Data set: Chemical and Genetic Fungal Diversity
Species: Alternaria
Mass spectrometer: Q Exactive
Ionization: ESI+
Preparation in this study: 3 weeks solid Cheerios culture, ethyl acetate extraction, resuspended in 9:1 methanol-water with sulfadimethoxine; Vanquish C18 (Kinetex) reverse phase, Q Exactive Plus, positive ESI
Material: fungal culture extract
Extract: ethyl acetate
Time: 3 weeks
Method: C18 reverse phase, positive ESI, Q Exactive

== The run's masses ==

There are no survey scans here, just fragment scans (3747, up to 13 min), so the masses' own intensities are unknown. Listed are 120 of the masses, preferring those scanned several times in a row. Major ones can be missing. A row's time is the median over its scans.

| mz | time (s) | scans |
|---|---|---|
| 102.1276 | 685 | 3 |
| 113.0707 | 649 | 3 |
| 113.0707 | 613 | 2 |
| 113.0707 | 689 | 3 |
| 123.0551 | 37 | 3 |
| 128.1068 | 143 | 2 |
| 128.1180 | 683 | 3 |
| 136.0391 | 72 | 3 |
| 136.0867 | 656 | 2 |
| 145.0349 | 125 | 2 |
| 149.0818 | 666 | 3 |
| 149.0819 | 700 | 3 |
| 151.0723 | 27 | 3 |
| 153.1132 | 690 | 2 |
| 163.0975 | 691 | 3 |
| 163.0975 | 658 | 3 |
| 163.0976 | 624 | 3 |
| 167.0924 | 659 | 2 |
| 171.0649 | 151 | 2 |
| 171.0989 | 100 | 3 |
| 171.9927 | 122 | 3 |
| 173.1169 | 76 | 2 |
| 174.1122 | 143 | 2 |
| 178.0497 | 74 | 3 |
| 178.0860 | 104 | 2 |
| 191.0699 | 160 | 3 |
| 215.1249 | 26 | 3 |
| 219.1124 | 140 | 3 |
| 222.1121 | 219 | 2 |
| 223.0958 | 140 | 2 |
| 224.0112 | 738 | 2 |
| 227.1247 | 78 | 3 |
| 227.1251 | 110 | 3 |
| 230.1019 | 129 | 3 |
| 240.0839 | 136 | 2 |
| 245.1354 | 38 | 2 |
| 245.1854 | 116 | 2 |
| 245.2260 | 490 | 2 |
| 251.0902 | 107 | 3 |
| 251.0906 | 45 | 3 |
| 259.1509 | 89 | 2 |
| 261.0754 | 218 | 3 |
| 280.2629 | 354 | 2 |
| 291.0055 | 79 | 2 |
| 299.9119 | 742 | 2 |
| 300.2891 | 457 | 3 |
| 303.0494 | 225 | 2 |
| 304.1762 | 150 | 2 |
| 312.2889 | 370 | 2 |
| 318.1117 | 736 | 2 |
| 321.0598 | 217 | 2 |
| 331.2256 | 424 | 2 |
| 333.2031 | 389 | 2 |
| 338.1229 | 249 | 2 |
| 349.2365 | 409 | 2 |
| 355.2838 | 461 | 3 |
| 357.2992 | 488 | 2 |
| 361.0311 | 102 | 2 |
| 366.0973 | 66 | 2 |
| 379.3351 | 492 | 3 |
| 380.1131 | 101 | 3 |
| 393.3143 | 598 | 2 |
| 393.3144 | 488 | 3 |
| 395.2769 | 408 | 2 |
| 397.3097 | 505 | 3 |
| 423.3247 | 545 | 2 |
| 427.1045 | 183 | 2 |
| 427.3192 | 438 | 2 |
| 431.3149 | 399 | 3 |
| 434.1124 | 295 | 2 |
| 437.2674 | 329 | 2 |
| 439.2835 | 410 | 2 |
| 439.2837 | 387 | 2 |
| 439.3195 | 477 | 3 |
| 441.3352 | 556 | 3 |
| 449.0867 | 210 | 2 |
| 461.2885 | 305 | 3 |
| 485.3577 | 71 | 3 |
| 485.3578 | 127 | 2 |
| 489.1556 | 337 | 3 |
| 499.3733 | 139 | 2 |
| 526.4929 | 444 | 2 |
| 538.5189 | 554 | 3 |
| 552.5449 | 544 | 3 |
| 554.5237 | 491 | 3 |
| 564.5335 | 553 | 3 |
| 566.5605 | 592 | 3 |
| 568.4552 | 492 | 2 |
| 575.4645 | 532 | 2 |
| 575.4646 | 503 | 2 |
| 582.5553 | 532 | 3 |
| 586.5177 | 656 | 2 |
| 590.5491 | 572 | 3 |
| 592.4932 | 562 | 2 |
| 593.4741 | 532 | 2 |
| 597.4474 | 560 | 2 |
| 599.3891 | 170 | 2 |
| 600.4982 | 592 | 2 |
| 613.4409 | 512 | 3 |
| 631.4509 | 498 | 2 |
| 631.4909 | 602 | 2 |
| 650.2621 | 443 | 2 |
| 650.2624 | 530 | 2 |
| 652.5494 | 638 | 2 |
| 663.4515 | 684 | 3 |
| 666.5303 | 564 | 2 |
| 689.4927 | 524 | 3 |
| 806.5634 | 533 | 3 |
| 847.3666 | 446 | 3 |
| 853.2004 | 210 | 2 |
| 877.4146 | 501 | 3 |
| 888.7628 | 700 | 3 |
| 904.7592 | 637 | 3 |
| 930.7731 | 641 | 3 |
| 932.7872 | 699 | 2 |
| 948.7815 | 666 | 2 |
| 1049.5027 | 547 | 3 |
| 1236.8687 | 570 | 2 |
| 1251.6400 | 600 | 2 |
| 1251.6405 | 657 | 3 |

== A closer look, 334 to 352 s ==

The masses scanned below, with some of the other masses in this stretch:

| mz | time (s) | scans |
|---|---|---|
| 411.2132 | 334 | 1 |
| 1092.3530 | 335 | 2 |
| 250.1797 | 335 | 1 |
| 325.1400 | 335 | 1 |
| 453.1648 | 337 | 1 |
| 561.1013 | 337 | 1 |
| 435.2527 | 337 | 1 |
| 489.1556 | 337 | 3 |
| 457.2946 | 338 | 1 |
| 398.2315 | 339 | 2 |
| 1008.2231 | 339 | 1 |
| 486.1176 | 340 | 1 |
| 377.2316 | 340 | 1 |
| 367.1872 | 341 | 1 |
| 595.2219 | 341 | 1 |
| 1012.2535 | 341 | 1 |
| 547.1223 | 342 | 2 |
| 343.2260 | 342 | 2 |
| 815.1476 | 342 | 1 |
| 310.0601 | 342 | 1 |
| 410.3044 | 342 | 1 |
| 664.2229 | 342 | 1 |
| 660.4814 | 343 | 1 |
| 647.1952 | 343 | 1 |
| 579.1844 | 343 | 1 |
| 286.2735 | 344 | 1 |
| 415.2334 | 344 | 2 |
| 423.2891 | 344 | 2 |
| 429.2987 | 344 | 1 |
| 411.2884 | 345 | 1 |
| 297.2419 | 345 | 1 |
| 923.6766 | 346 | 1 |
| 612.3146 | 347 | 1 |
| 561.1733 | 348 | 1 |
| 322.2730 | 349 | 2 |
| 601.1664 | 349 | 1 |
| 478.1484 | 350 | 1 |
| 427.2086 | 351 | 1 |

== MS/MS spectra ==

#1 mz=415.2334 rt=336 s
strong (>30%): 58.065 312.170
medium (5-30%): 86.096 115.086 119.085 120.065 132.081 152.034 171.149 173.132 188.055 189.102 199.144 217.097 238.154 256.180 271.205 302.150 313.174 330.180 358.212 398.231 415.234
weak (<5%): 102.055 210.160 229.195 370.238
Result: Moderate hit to Tentoxin, CC(C)CC1NC(=O)C(C)N(C)C(=O)CNC(=O)C(=Cc2ccccc2)N(C)C1=O; C22H30N4O4 as [M+H]+. The formula is firmer than the structure.
Peaks:
58.065 C3H8N+
86.096 C5H12N+
115.086 C5H11N2O+
132.081 C9H10N+
171.149 C9H19N2O+
189.102 C11H13N2O+
199.144 C10H19N2O2+
210.160 C11H20N3O+
217.097 C12H13N2O2+
238.154 C12H20N3O2+
256.180 C16H22N3+
302.150 C16H20N3O3+
312.170 C18H22N3O2+
330.180 C18H24N3O3+
358.212 C20H28N3O3+
415.234 C22H31N4O4+ (precursor)

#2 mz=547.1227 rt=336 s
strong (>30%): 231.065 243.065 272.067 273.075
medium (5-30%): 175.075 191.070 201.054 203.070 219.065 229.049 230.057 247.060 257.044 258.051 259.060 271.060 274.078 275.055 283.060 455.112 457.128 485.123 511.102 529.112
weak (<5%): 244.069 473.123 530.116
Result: Likely formula C29H22O11 ([M+H]+, ion C29H23O11+).
Peaks:
175.075 C11H11O2+
191.070 C11H11O3+
201.054 C12H9O3+
203.070 C12H11O3+
219.065 C12H11O4+
229.049 C13H9O4+
231.065 C13H11O4+
243.065 C14H11O4+
247.060 C13H11O5+
257.044 C14H9O5+
259.060 C14H11O5+
271.060 C15H11O5+
272.067 C15H12O5+•
273.075 C15H13O5+
275.055 C14H11O6+
283.060 C16H11O5+
455.112 C27H19O7+
457.128 C27H21O7+
473.123 C27H21O8+
485.123 C28H21O8+
511.102 C29H19O9+
529.112 C29H21O10+

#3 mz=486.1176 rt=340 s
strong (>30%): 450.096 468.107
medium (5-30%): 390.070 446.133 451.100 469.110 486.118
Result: Likely formula C27H19NO8 ([M+H]+, ion C27H20NO8+).
Peaks:
450.096 C27H16NO6+
468.107 C27H18NO7+
486.118 C27H20NO8+ (precursor)
Structure candidates for C27H19NO8 [M+H]+, most likely first:
0.23 Tiancimycin A, COc1ccc2c(c1O)C(=O)c1c3c(cc(O)c1C2=O)C12OC1(C(C)O)C(C#CC=CC#CC2O)N3
0.03 CC(O)C12OC13c1cc(O)c4c(c1NC2C#CC=CC#CC3O)C(=O)c1c(ccc(CO)c1O)C4=O
0.74 other

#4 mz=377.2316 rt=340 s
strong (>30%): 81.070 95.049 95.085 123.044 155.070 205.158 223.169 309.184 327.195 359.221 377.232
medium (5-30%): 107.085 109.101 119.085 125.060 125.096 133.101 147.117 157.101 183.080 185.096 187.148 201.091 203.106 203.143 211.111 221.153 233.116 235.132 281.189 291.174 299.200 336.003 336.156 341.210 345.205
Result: Composition C22H33O5+; not identified further.
Peaks:
81.070 C6H9+
95.049 C6H7O+
95.085 C7H11+
107.085 C8H11+
109.101 C8H13+
119.085 C9H11+
123.044 C7H7O2+
125.060 C7H9O2+
125.096 C8H13O+
133.101 C10H13+
147.117 C11H15+
155.070 C8H11O3+
157.101 C12H13+
183.080 C13H11O+
185.096 C13H13O+
187.148 C14H19+
201.091 C13H13O2+
203.106 C13H15O2+
203.143 C14H19O+
205.158 C14H21O+
221.153 C14H21O2+
223.169 C14H23O2+
233.116 C14H17O3+
235.132 C14H19O3+
281.189 C20H25O+
291.174 C21H23O+
299.200 C20H27O2+
309.184 C21H25O2+
327.195 C21H27O3+
341.210 C22H29O3+
345.205 C21H29O4+
359.221 C22H31O4+
377.232 C22H33O5+ (precursor)

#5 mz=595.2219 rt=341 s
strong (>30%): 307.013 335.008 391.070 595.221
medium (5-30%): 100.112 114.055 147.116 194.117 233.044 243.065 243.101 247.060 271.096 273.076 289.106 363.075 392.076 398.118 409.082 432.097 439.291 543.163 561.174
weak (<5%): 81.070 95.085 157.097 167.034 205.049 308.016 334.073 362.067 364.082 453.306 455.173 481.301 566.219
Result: Level 4: C33H33F3N2O3S | [M+H]+.
Peaks:
81.070 C6H9+
95.085 C7H11+
100.112 C6H14N+
114.055 C5H8NO2+
147.116 C11H15+
157.097 C7H13N2O2+
167.034 C6H9F2OS+
243.065 C12H13F2OS+
271.096 C14H17F2OS+
289.106 C14H19F2O2S+
363.075 C21H13F2N2S+
455.173 C29H22F3N2+
595.221 C33H34F3N2O3S+ (precursor)

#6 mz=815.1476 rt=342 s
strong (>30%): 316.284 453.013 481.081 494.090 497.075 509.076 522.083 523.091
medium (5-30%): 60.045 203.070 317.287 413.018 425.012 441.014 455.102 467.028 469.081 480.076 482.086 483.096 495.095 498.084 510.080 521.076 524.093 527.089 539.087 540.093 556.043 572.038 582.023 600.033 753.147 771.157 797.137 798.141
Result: Losses from the precursor: H2O to 797.137. Low-mass fragments fit 60.045 C2H6NO+.

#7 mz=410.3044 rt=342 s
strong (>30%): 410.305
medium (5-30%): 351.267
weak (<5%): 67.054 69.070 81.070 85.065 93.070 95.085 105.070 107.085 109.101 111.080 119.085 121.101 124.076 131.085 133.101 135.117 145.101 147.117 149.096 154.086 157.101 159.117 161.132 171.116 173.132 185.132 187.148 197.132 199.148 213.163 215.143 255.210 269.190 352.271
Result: Composition C27H40NO2+; not identified further.
Peaks:
67.054 C5H7+
69.070 C5H9+
81.070 C6H9+
85.065 C5H9O+
93.070 C7H9+
95.085 C7H11+
105.070 C8H9+
107.085 C8H11+
109.101 C8H13+
111.080 C7H11O+
119.085 C9H11+
124.076 C7H10NO+
131.085 C10H11+
133.101 C10H13+
135.117 C10H15+
145.101 C11H13+
147.117 C11H15+
149.096 C10H13O+
154.086 C8H12NO2+
157.101 C12H13+
159.117 C12H15+
161.132 C12H17+
171.116 C13H15+
173.132 C13H17+
185.132 C14H17+
187.148 C14H19+
197.132 C15H17+
199.148 C15H19+
213.163 C16H21+
215.143 C15H19O+
255.210 C19H27+
269.190 C19H25O+
351.267 C25H35O+
410.305 C27H40NO2+ (precursor)

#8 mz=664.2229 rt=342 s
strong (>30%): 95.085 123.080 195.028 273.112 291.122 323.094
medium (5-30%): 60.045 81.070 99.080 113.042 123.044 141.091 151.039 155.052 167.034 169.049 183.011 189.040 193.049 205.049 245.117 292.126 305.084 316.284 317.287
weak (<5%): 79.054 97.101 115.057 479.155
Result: Low-mass fragments fit 169.049 C8H9O4+, 141.091 C8H13O2+, 123.080 C8H11O+, 123.044 C7H7O2+, 99.080 C6H11O+, 95.085 C7H11+, 81.070 C6H9+, 60.045 C2H6NO+.

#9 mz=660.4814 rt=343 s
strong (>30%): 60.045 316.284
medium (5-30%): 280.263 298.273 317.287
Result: Ranked ion formulas (unconfirmed): C39H66NO7+ 0.73. Assuming C39H66NO7+: assigned product ions: 316.284 C18H38NO3+, 298.273 C18H36NO2+, 280.263 C18H34NO+, 60.045 C2H6NO+.

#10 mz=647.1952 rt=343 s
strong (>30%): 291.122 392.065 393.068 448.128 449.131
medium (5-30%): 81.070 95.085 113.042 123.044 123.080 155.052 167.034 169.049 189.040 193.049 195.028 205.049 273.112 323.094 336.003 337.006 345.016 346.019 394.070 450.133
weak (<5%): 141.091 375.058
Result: Low-mass fragments fit 169.049 C8H9O4+, 123.080 C8H11O+, 123.044 C7H7O2+, 95.085 C7H11+, 81.070 C6H9+.

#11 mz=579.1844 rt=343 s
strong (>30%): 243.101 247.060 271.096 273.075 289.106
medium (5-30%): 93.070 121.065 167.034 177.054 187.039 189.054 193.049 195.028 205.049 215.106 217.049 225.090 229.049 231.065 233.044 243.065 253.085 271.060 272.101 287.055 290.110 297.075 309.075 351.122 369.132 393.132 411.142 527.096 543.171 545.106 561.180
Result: Likely formula C31H30O11 ([M+H]+, ion C31H31O11+).
Peaks:
93.070 C7H9+
121.065 C8H9O+
167.034 C8H7O4+
177.054 C10H9O3+
187.039 C11H7O3+
189.054 C11H9O3+
193.049 C10H9O4+
195.028 C9H7O5+
205.049 C11H9O4+
215.106 C14H15O2+
217.049 C12H9O4+
225.090 C15H13O2+
229.049 C13H9O4+
231.065 C13H11O4+
233.044 C12H9O5+
243.065 C14H11O4+
243.101 C15H15O3+
247.060 C13H11O5+
253.085 C16H13O3+
271.060 C15H11O5+
271.096 C16H15O4+
273.075 C15H13O5+
287.055 C15H11O6+
289.106 C16H17O5+
297.075 C17H13O5+
309.075 C18H13O5+
351.122 C21H19O5+
369.132 C21H21O6+
393.132 C23H21O6+
411.142 C23H23O7+

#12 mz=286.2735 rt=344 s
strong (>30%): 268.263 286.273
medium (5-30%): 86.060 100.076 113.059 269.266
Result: Likely formula C17H35NO2 ([M+H]+, ion C17H36NO2+).
Peaks:
86.060 C4H8NO+
100.076 C5H10NO+
113.059 C6H9O2+
268.263 C17H34NO+
286.273 C17H36NO2+ (precursor)

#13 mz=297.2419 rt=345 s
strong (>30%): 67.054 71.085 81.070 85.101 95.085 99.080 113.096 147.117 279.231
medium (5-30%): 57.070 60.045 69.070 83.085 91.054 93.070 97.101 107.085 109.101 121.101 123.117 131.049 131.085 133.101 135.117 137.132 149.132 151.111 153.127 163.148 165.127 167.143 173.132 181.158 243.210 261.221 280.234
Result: Composition C18H33O3+; not identified further.
Peaks:
57.070 C4H9+
67.054 C5H7+
69.070 C5H9+
71.085 C5H11+
81.070 C6H9+
83.085 C6H11+
85.101 C6H13+
91.054 C7H7+
93.070 C7H9+
95.085 C7H11+
97.101 C7H13+
99.080 C6H11O+
107.085 C8H11+
109.101 C8H13+
113.096 C7H13O+
123.117 C9H15+
131.085 C10H11+
133.101 C10H13+
135.117 C10H15+
137.132 C10H17+
147.117 C11H15+
149.132 C11H17+
151.111 C10H15O+
153.127 C10H17O+
163.148 C12H19+
165.127 C11H17O+
167.143 C11H19O+
181.158 C12H21O+
243.210 C18H27+
261.221 C18H29O+
279.231 C18H31O2+

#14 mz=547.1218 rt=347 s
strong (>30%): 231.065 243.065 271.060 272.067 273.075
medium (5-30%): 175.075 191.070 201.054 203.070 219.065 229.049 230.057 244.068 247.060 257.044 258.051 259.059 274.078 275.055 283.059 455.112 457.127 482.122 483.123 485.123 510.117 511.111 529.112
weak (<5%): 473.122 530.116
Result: Likely formula C29H22O11 ([M+H]+, ion C29H23O11+).
Peaks:
175.075 C11H11O2+
191.070 C11H11O3+
201.054 C12H9O3+
203.070 C12H11O3+
219.065 C12H11O4+
229.049 C13H9O4+
231.065 C13H11O4+
243.065 C14H11O4+
247.060 C13H11O5+
257.044 C14H9O5+
259.059 C14H11O5+
271.060 C15H11O5+
272.067 C15H12O5+•
273.075 C15H13O5+
275.055 C14H11O6+
283.059 C16H11O5+
455.112 C27H19O7+
457.127 C27H21O7+
473.122 C27H21O8+
485.123 C28H21O8+
529.112 C29H21O10+

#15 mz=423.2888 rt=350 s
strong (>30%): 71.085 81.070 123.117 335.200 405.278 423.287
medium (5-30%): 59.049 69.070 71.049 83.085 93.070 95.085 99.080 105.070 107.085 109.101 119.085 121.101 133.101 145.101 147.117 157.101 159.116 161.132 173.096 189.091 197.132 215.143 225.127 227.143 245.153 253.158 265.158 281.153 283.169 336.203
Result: Composition C28H39O3+; not identified further.
Peaks:
59.049 C3H7O+
69.070 C5H9+
71.049 C4H7O+
71.085 C5H11+
81.070 C6H9+
83.085 C6H11+
93.070 C7H9+
95.085 C7H11+
99.080 C6H11O+
105.070 C8H9+
107.085 C8H11+
109.101 C8H13+
119.085 C9H11+
123.117 C9H15+
133.101 C10H13+
145.101 C11H13+
147.117 C11H15+
157.101 C12H13+
159.116 C12H15+
161.132 C12H17+
173.096 C12H13O+
189.091 C12H13O2+
197.132 C15H17+
215.143 C15H19O+
225.127 C16H17O+
227.143 C16H19O+
245.153 C16H21O2+
253.158 C18H21O+
265.158 C19H21O+
281.153 C19H21O2+
283.169 C19H23O2+
335.200 C23H27O2+
405.278 C28H37O2+
423.287 C28H39O3+ (precursor)

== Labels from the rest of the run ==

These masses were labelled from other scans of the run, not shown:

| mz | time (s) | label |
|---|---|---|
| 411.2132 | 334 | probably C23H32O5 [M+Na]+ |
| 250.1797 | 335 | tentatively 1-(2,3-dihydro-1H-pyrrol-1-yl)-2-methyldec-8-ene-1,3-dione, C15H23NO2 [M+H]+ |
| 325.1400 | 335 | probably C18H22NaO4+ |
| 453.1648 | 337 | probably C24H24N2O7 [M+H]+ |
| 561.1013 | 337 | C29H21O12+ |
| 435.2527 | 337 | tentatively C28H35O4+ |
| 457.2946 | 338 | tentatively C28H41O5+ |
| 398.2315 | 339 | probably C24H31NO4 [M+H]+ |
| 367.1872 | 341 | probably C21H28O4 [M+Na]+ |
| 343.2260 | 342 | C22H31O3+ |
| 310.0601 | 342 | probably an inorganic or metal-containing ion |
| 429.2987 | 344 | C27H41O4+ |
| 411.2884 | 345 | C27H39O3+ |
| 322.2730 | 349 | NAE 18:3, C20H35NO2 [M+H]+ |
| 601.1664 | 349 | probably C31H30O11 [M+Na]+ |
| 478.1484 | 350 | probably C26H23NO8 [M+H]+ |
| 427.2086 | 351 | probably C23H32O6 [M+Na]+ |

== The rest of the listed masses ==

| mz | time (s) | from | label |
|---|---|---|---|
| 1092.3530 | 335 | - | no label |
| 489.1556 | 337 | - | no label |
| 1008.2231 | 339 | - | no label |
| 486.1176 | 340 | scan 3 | probably C27H19NO8 [M+H]+ |
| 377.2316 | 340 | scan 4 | C22H33O5+ |
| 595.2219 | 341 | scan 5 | probably C33H33F3N2O3S [M+H]+ |
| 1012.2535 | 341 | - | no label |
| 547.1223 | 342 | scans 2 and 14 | probably C29H22O11 [M+H]+ |
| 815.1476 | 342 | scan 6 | no label |
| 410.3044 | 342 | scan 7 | C27H40NO2+ |
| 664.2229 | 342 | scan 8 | no label |
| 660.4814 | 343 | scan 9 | no label |
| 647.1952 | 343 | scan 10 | no label |
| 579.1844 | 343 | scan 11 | probably C31H30O11 [M+H]+ |
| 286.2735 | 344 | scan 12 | probably C17H35NO2 [M+H]+ |
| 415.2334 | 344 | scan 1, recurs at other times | tentatively Tentoxin or an isomer, C22H30N4O4 [M+H]+ (perhaps background, or a peak's tail) |
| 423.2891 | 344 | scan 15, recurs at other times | C28H39O3+ (perhaps background, or a peak's tail) |
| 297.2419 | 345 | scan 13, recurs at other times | C18H33O3+ (perhaps background, or a peak's tail) |
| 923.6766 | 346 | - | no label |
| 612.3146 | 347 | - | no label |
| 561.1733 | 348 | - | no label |